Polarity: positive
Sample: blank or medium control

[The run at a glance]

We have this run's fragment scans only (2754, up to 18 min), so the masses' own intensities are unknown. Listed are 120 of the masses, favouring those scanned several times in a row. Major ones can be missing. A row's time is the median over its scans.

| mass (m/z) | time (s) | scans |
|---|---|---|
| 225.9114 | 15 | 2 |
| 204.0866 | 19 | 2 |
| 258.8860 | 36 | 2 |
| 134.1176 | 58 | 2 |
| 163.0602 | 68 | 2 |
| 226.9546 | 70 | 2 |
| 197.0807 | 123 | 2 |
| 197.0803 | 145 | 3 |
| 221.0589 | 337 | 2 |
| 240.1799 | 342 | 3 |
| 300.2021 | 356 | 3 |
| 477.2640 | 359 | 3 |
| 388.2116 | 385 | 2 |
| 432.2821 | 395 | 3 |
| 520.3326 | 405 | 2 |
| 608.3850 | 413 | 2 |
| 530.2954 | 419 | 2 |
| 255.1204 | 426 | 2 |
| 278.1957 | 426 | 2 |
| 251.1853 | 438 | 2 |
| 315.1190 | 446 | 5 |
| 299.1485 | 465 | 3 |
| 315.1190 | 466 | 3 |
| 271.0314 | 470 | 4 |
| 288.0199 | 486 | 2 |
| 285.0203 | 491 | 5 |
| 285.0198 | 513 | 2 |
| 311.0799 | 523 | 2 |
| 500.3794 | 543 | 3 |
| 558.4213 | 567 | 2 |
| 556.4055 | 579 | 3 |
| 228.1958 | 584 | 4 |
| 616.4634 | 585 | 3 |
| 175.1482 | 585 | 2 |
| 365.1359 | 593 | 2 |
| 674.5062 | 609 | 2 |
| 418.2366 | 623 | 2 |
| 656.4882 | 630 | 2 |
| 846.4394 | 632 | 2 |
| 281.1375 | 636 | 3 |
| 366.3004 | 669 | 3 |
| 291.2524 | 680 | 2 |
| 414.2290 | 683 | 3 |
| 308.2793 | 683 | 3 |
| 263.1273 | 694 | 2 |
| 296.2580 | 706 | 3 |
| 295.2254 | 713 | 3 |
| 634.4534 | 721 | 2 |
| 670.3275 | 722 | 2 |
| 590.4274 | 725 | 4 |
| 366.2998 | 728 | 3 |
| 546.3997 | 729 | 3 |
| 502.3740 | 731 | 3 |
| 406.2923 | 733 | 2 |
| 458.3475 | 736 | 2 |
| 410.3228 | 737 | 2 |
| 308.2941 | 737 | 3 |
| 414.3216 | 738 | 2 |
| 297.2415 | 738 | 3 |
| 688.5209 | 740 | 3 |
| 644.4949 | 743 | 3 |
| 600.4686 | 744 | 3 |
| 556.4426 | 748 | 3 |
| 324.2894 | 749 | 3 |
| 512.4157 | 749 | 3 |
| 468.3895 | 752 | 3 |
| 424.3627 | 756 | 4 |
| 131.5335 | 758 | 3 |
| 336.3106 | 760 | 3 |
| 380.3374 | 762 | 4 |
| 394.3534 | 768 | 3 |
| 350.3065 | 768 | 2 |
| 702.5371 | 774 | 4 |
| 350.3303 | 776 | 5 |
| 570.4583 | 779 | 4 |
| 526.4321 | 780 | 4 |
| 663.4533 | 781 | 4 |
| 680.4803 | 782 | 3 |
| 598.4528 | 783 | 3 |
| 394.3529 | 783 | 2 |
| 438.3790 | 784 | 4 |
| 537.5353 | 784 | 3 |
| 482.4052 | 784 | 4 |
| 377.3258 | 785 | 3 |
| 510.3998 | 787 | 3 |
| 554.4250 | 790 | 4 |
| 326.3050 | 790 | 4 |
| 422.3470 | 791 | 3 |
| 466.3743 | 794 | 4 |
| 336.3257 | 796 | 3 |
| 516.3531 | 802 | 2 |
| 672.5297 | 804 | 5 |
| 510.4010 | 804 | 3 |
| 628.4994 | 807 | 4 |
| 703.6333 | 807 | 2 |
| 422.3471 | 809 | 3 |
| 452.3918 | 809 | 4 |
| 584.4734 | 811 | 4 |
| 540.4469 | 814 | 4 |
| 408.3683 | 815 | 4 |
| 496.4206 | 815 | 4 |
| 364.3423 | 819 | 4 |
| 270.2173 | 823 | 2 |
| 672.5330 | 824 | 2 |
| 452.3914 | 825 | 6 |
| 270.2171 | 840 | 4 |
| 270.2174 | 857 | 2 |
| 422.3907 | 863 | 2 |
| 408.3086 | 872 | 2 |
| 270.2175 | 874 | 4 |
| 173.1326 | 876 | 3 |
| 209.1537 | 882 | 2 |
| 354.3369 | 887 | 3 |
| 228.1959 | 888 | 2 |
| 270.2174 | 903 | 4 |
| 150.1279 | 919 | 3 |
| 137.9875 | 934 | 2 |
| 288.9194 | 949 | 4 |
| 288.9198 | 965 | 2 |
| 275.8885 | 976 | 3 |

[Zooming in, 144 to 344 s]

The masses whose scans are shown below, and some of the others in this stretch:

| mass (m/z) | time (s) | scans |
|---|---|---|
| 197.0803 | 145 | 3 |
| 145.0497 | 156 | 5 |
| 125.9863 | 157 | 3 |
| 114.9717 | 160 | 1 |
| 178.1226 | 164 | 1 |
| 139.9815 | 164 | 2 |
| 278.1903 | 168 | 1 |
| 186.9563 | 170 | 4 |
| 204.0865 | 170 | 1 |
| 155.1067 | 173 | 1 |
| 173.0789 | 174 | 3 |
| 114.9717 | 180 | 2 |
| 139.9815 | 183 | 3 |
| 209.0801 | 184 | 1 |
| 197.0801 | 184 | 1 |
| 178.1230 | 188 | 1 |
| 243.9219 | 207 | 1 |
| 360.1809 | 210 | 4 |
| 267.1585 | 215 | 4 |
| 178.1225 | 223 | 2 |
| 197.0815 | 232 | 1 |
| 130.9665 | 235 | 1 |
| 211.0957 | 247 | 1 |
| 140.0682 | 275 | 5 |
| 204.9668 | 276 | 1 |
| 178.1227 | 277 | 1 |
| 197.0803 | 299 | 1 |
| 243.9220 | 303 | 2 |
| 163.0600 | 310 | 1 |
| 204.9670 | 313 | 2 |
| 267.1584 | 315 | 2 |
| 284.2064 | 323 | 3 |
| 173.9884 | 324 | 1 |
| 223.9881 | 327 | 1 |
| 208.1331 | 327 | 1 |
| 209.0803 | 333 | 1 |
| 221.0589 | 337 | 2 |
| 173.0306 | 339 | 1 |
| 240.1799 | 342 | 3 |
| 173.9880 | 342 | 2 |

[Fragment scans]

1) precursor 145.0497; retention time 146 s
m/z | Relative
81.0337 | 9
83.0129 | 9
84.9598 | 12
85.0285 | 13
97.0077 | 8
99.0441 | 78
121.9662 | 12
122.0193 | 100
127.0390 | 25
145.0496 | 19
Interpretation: Ion formula C6H9O4+; adduct and structure open.

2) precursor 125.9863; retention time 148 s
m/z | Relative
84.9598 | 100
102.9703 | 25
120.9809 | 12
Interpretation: Reads as calcium adduct ion (CaC3H4NO2+).

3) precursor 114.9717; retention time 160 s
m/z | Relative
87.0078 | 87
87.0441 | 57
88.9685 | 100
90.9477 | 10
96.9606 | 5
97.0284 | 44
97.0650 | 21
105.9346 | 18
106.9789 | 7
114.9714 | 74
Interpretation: Likely inorganic or metal-containing ion. This scan alone may not settle the call.

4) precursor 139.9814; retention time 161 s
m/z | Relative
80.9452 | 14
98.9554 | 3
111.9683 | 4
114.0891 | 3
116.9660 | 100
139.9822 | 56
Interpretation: Likely inorganic or metal-containing ion.

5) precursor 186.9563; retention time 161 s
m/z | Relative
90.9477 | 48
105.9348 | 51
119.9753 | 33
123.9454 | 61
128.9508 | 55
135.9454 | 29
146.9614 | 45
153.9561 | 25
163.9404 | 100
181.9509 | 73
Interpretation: Likely inorganic or metal-containing ion.

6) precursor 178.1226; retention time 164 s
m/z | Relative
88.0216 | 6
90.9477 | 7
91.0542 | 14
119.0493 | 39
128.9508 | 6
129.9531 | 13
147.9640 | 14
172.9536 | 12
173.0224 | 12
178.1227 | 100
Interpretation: Ion formula C11H16NO+; adduct and structure open.

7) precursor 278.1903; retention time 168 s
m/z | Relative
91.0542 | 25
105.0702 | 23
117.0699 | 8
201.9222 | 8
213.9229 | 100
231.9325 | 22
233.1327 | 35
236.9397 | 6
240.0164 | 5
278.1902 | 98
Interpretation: Ion formula C20H24N+; adduct and structure open.

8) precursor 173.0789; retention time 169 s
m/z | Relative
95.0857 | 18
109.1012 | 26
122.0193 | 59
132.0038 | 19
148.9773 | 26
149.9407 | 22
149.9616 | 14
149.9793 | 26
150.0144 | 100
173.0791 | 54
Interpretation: Ion formula probably C6H14NaO4+. This spectrum alone may not be enough to confirm it. Some main peaks are unassigned, so the spectrum may be mixed.

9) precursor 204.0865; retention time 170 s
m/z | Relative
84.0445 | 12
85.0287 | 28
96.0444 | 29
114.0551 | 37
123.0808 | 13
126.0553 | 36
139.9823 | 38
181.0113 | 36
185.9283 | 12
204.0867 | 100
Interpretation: Ion formula C8H14NO5+; adduct and structure open.
Fragment ions:
  204.0867 precursor
  126.0553 C6H8NO2+ loss of C2H6O3
  114.0551 C5H8NO2+ loss of C3H6O3
  96.0444 C5H6NO+ loss of C3H8O4
  85.0287 C4H5O2+ loss of C4H9NO3
  84.0445 C4H6NO+ loss of C4H8O4

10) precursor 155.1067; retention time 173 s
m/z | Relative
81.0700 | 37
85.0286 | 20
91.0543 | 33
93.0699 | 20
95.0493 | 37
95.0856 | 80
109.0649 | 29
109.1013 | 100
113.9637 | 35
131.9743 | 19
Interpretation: Likely formula C9H14O2 ([M+H]+, ion C9H15O2+).
Candidates for C9H14O2 [M+H]+, with the chance of each:
  5-pent-1-enyloxolan-2-one, CCCC=CC1CCC(=O)O1 (7%)
  5-(3-methylbut-1-enyl)oxolan-2-one, CC(C)C=CC1CCC(=O)O1 (4%)
  other (89%)
Fragment ions:
  109.1013 C8H13+ loss of CH2O2
  109.0649 C7H9O+ loss of C2H6O
  95.0856 C7H11+ loss of C2H4O2
  95.0493 C6H7O+ loss of C3H8O
  93.0699 C7H9+ loss of C2H6O2
  91.0543 C7H7+
  85.0286 C4H5O2+ loss of C5H10
  81.0700 C6H9+ loss of C3H6O2

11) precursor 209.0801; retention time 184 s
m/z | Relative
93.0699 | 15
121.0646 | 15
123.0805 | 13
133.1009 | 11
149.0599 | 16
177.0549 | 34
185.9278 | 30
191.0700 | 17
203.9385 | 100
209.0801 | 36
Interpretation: Ion formula C11H13O4+; adduct and structure open.

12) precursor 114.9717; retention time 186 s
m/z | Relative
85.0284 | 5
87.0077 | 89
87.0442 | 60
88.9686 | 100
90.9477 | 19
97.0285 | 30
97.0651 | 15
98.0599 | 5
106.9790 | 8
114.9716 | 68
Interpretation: No confident formula. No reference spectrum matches.

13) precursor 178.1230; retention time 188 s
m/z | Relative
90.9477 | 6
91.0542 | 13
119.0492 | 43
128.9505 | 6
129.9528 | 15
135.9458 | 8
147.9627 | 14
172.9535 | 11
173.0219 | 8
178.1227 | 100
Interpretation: Ion formula probably C11H16NO+.

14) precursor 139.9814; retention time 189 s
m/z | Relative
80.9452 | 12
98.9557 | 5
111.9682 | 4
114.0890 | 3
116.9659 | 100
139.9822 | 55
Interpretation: Likely inorganic or metal-containing ion.

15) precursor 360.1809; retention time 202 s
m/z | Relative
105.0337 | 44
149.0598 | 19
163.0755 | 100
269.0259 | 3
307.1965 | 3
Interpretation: Ion formula probably C20H26NO5+.
Candidates for C20H22O5 [M+NH4]+, with the chance of each:
  Di(propylene glycol) dibenzoate, CC(COCC(C)OC(=O)c1ccccc1)OC(=O)c1ccccc1 (29%)
  2-(2-benzoyloxypropoxy)propyl benzoate, CC(COC(=O)c1ccccc1)OCC(C)OC(=O)c1ccccc1 (19%)
  2-(1-benzoyloxypropan-2-yloxy)propyl benzoate, CC(COC(=O)c1ccccc1)OC(C)COC(=O)c1ccccc1 (6%)
  3-(3-benzoyloxypropoxy)propyl benzoate, O=C(OCCCOCCCOC(=O)c1ccccc1)c1ccccc1 (4%)
  other (42%)
Fragment ions:
  163.0755 C10H11O2+ loss of C10H15NO3
  149.0598 C9H9O2+
  105.0337 C7H5O+

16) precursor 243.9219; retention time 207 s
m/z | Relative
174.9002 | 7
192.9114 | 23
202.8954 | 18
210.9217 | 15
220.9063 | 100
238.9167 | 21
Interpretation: Likely inorganic or metal-containing ion.

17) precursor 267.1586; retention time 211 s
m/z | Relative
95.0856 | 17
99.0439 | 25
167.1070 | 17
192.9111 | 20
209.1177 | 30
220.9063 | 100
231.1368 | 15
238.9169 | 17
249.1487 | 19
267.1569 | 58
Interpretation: Neutral losses: H2O to 249.1487, 2 H2O to 231.1368. No confident formula. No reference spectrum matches.

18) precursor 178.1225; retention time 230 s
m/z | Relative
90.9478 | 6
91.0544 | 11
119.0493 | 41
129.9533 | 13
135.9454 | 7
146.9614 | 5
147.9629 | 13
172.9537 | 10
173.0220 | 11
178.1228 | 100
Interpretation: Ion formula C11H16NO+; adduct and structure open.

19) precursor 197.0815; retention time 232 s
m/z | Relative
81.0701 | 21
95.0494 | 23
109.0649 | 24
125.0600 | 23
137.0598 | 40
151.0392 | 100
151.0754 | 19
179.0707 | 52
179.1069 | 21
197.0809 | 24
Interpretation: Tentatively beta-Hydroxypropiovanillone, COc1cc(C(=O)CCO)ccc1O or a related isomer (C10H12O4, [M+H]+). Class: Organooxygen compounds.
Candidates for C10H12O4 [M+H]+, with the chance of each:
  beta-Hydroxypropiovanillone, COc1cc(C(=O)CCO)ccc1O (33%)
  3-hydroxy-1-(3-hydroxy-4-methoxyphenyl)propan-1-one, COc1ccc(C(=O)CCO)cc1O (3%)
  other (64%)
Fragment ions:
  197.0809 precursor
  179.0707 C10H11O3+ loss of H2O
  151.0754 C9H11O2+ loss of CH2O2
  151.0392 C8H7O3+ loss of C2H6O
  137.0598 C8H9O2+ loss of C2H4O2
  125.0600 C7H9O2+ loss of C3H4O2
  109.0649 C7H9O+ loss of C3H4O3
  95.0494 C6H7O+ loss of C4H6O3
  81.0701 C6H9+ loss of C4H4O4

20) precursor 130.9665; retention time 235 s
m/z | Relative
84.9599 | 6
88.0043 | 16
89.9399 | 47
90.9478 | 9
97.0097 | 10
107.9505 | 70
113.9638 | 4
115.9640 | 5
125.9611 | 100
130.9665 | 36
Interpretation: Likely inorganic or metal-containing ion.

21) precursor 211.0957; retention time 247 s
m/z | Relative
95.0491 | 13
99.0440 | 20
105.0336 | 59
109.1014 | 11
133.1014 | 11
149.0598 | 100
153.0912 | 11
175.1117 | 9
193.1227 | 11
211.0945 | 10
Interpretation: Tentatively 2-(2-Hydroxyethoxy)ethyl benzoate, O=C(OCCOCCO)c1ccccc1 or a related isomer (C11H14O4, [M+H]+). Class: Benzene and substituted derivatives.
Candidates for C11H14O4 [M+H]+, with the chance of each:
  2-(2-Hydroxyethoxy)ethyl benzoate, O=C(OCCOCCO)c1ccccc1 (46%)
  other (54%)
Fragment ions:
  211.0945 precursor
  153.0912 C9H13O2+ loss of C2H2O2
  149.0598 C9H9O2+ loss of C2H6O2
  133.1014 C10H13+ loss of CH2O4
  109.1014 C8H13+ loss of C3H2O4
  105.0336 C7H5O+ loss of C4H10O3
  99.0440 C5H7O2+ loss of C6H8O2
  95.0491 C6H7O+ loss of C5H8O3

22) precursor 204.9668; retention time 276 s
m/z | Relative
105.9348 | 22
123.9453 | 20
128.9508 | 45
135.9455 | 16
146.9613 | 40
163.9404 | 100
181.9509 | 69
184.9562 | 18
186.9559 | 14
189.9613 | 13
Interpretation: Likely inorganic or metal-containing ion.

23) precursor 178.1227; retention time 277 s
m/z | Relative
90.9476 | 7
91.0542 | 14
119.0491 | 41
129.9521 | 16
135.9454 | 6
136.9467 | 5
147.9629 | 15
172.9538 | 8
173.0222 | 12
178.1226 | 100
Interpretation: Ion formula C11H16NO+; adduct and structure open.

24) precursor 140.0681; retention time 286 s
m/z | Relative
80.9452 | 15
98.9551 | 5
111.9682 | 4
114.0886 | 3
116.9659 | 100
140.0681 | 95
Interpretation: Likely inorganic or metal-containing ion.

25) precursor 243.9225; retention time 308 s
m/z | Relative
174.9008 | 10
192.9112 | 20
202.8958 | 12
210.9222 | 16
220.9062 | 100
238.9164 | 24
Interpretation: Likely inorganic or metal-containing ion.

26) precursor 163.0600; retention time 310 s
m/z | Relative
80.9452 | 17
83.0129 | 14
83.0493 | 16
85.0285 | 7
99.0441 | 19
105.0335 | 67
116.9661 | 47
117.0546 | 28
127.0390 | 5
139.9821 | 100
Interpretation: Ion formula C6H11O5+; adduct and structure open. Some main peaks are unassigned, so the spectrum may be mixed.

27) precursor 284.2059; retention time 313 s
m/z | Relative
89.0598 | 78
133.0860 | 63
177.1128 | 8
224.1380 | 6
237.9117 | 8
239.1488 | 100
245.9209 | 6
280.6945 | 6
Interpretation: [M+NH4]+ of C12H26O6; best candidate, uncertain: 3,6,9,12,15-Pentaoxaheptadecan-1-ol, CCOCCOCCOCCOCCOCCO. Class: Organooxygen compounds.
Candidates for C12H26O6 [M+NH4]+, with the chance of each:
  3,6,9,12,15-Pentaoxaheptadecan-1-ol, CCOCCOCCOCCOCCOCCO (54%)
  other (46%)
Fragment ions:
  239.1488 C10H23O6+ loss of C2H7N
  133.0860 C6H13O3+
  89.0598 C4H9O2+

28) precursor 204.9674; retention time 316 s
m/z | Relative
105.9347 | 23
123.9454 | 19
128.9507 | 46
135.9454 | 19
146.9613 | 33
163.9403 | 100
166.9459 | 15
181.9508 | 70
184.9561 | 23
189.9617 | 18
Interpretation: Likely inorganic or metal-containing ion.

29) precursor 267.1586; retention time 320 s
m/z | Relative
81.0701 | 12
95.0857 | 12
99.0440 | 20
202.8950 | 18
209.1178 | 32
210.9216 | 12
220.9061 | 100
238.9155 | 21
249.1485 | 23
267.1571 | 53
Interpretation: Neutral losses: H2O to 249.1485. No confident formula. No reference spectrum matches.

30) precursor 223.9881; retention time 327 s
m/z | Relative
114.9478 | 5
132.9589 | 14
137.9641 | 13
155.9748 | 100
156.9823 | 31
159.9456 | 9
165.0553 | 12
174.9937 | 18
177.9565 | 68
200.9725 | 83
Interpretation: Likely inorganic or metal-containing ion.

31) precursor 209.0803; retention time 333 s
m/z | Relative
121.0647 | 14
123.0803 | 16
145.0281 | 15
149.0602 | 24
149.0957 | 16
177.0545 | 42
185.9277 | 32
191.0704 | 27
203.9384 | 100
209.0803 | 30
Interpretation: Neutral losses: H2O to 191.0704, CH4O to 177.0545, C2H4O2 to 149.0602, C3H2O3 to 123.0803. No confident formula. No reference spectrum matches.

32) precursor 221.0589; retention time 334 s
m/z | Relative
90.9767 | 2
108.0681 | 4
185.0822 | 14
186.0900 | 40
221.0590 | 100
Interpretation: Likely formula C10H9ClN4 ([M+H]+, ion C10H10ClN4+).
Candidates for C10H9ClN4 [M+H]+, with the chance of each:
  4-N-(6-chloropyridazin-3-yl)benzene-1,4-diamine, Nc1ccc(Nc2ccc(Cl)nn2)cc1 (22%)
  Nc1ccc(Nc2nccc(Cl)n2)cc1 (in silico) (3%)
  other (75%)
Fragment ions:
  221.0590 precursor
  186.0900 C10H10N4+•
  185.0822 C10H9N4+ loss of HCl
  108.0681 C6H8N2+•

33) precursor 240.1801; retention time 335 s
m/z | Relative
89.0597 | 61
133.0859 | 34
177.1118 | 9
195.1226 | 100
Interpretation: [M+NH4]+ of C10H22O5, probably 3,6,9,12-Tetraoxatetradecan-1-ol, CCOCCOCCOCCOCCO. Class: Organooxygen compounds.
Candidates for C10H22O5 [M+NH4]+, with the chance of each:
  3,6,9,12-Tetraoxatetradecan-1-ol, CCOCCOCCOCCOCCO (73%)
  other (27%)
Fragment ions:
  195.1226 C8H19O5+ loss of C2H7N
  177.1118 C8H17O4+
  89.0597 C4H9O2+

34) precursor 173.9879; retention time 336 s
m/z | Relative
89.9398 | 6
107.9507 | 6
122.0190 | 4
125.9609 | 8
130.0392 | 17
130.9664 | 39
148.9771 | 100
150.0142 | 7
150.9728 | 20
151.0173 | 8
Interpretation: Likely inorganic or metal-containing ion.

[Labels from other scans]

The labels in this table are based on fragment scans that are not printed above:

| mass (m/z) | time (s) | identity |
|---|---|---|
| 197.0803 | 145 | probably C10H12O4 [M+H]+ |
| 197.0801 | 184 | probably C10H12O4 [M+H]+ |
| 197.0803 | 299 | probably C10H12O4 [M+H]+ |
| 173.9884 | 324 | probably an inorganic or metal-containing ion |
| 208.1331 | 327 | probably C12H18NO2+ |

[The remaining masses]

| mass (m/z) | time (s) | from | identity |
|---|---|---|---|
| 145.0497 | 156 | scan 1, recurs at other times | probably C6H9O4+ (perhaps background, or a peak's tail) |
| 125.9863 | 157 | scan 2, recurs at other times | probably a calcium adduct ion (perhaps background, or a peak's tail) |
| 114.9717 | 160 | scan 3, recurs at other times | probably an inorganic or metal-containing ion (perhaps background, or a peak's tail) |
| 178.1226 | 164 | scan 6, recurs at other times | probably C11H16NO+ (perhaps background, or a peak's tail) |
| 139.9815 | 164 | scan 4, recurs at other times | probably an inorganic or metal-containing ion (perhaps background, or a peak's tail) |
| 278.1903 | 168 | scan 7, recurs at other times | probably C20H24N+ (perhaps background, or a peak's tail) |
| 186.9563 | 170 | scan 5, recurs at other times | probably an inorganic or metal-containing ion (perhaps background, or a peak's tail) |
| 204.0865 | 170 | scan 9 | C8H14NO5+ |
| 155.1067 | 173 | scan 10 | probably C9H14O2 [M+H]+ |
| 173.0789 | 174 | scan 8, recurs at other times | tentatively C6H14NaO4+ (the spectrum may be mixed) (perhaps background, or a peak's tail) |
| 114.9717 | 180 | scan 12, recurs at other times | unknown (perhaps background, or a peak's tail) |
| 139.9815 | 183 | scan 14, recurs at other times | probably an inorganic or metal-containing ion (perhaps background, or a peak's tail) |
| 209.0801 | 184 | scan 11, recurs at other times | probably C11H13O4+ (perhaps background, or a peak's tail) |
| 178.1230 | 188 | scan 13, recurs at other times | tentatively C11H16NO+ (perhaps background, or a peak's tail) |
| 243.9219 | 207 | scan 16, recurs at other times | probably an inorganic or metal-containing ion (perhaps background, or a peak's tail) |
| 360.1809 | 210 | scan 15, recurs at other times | tentatively C20H26NO5+ (perhaps background, or a peak's tail) |
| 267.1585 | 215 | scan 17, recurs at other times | unknown (perhaps background, or a peak's tail) |
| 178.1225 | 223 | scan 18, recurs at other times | probably C11H16NO+ (perhaps background, or a peak's tail) |
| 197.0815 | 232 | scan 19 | tentatively beta-Hydroxypropiovanillone or an isomer, C10H12O4 [M+H]+ |
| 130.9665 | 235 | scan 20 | probably an inorganic or metal-containing ion |
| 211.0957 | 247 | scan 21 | tentatively 2-(2-Hydroxyethoxy)ethyl benzoate or an isomer, C11H14O4 [M+H]+, usually a lab contaminant |
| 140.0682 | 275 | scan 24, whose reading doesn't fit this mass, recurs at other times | unknown (perhaps background, or a peak's tail) |
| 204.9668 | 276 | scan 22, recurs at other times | probably an inorganic or metal-containing ion (perhaps background, or a peak's tail) |
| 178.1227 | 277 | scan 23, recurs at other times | probably C11H16NO+ (perhaps background, or a peak's tail) |
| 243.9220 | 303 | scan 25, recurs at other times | probably an inorganic or metal-containing ion (perhaps background, or a peak's tail) |
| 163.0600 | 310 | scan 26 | probably C6H11O5+ (the spectrum may be mixed) |
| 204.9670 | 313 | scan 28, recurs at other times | probably an inorganic or metal-containing ion (perhaps background, or a peak's tail) |
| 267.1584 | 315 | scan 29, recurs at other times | unknown (perhaps background, or a peak's tail) |
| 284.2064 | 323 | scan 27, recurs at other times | tentatively 3,6,9,12,15-Pentaoxaheptadecan-1-ol, C12H26O6 [M+NH4]+, usually a lab contaminant (perhaps background, or a peak's tail) |
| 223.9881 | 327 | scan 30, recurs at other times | probably an inorganic or metal-containing ion (perhaps background, or a peak's tail) |
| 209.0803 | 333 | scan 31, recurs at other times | unknown (perhaps background, or a peak's tail) |
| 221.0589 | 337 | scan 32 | probably C10H9ClN4 [M+H]+ |
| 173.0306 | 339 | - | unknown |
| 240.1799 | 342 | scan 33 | likely 3,6,9,12-Tetraoxatetradecan-1-ol, C10H22O5 [M+NH4]+, usually a lab contaminant |
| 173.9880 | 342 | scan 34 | probably an inorganic or metal-containing ion |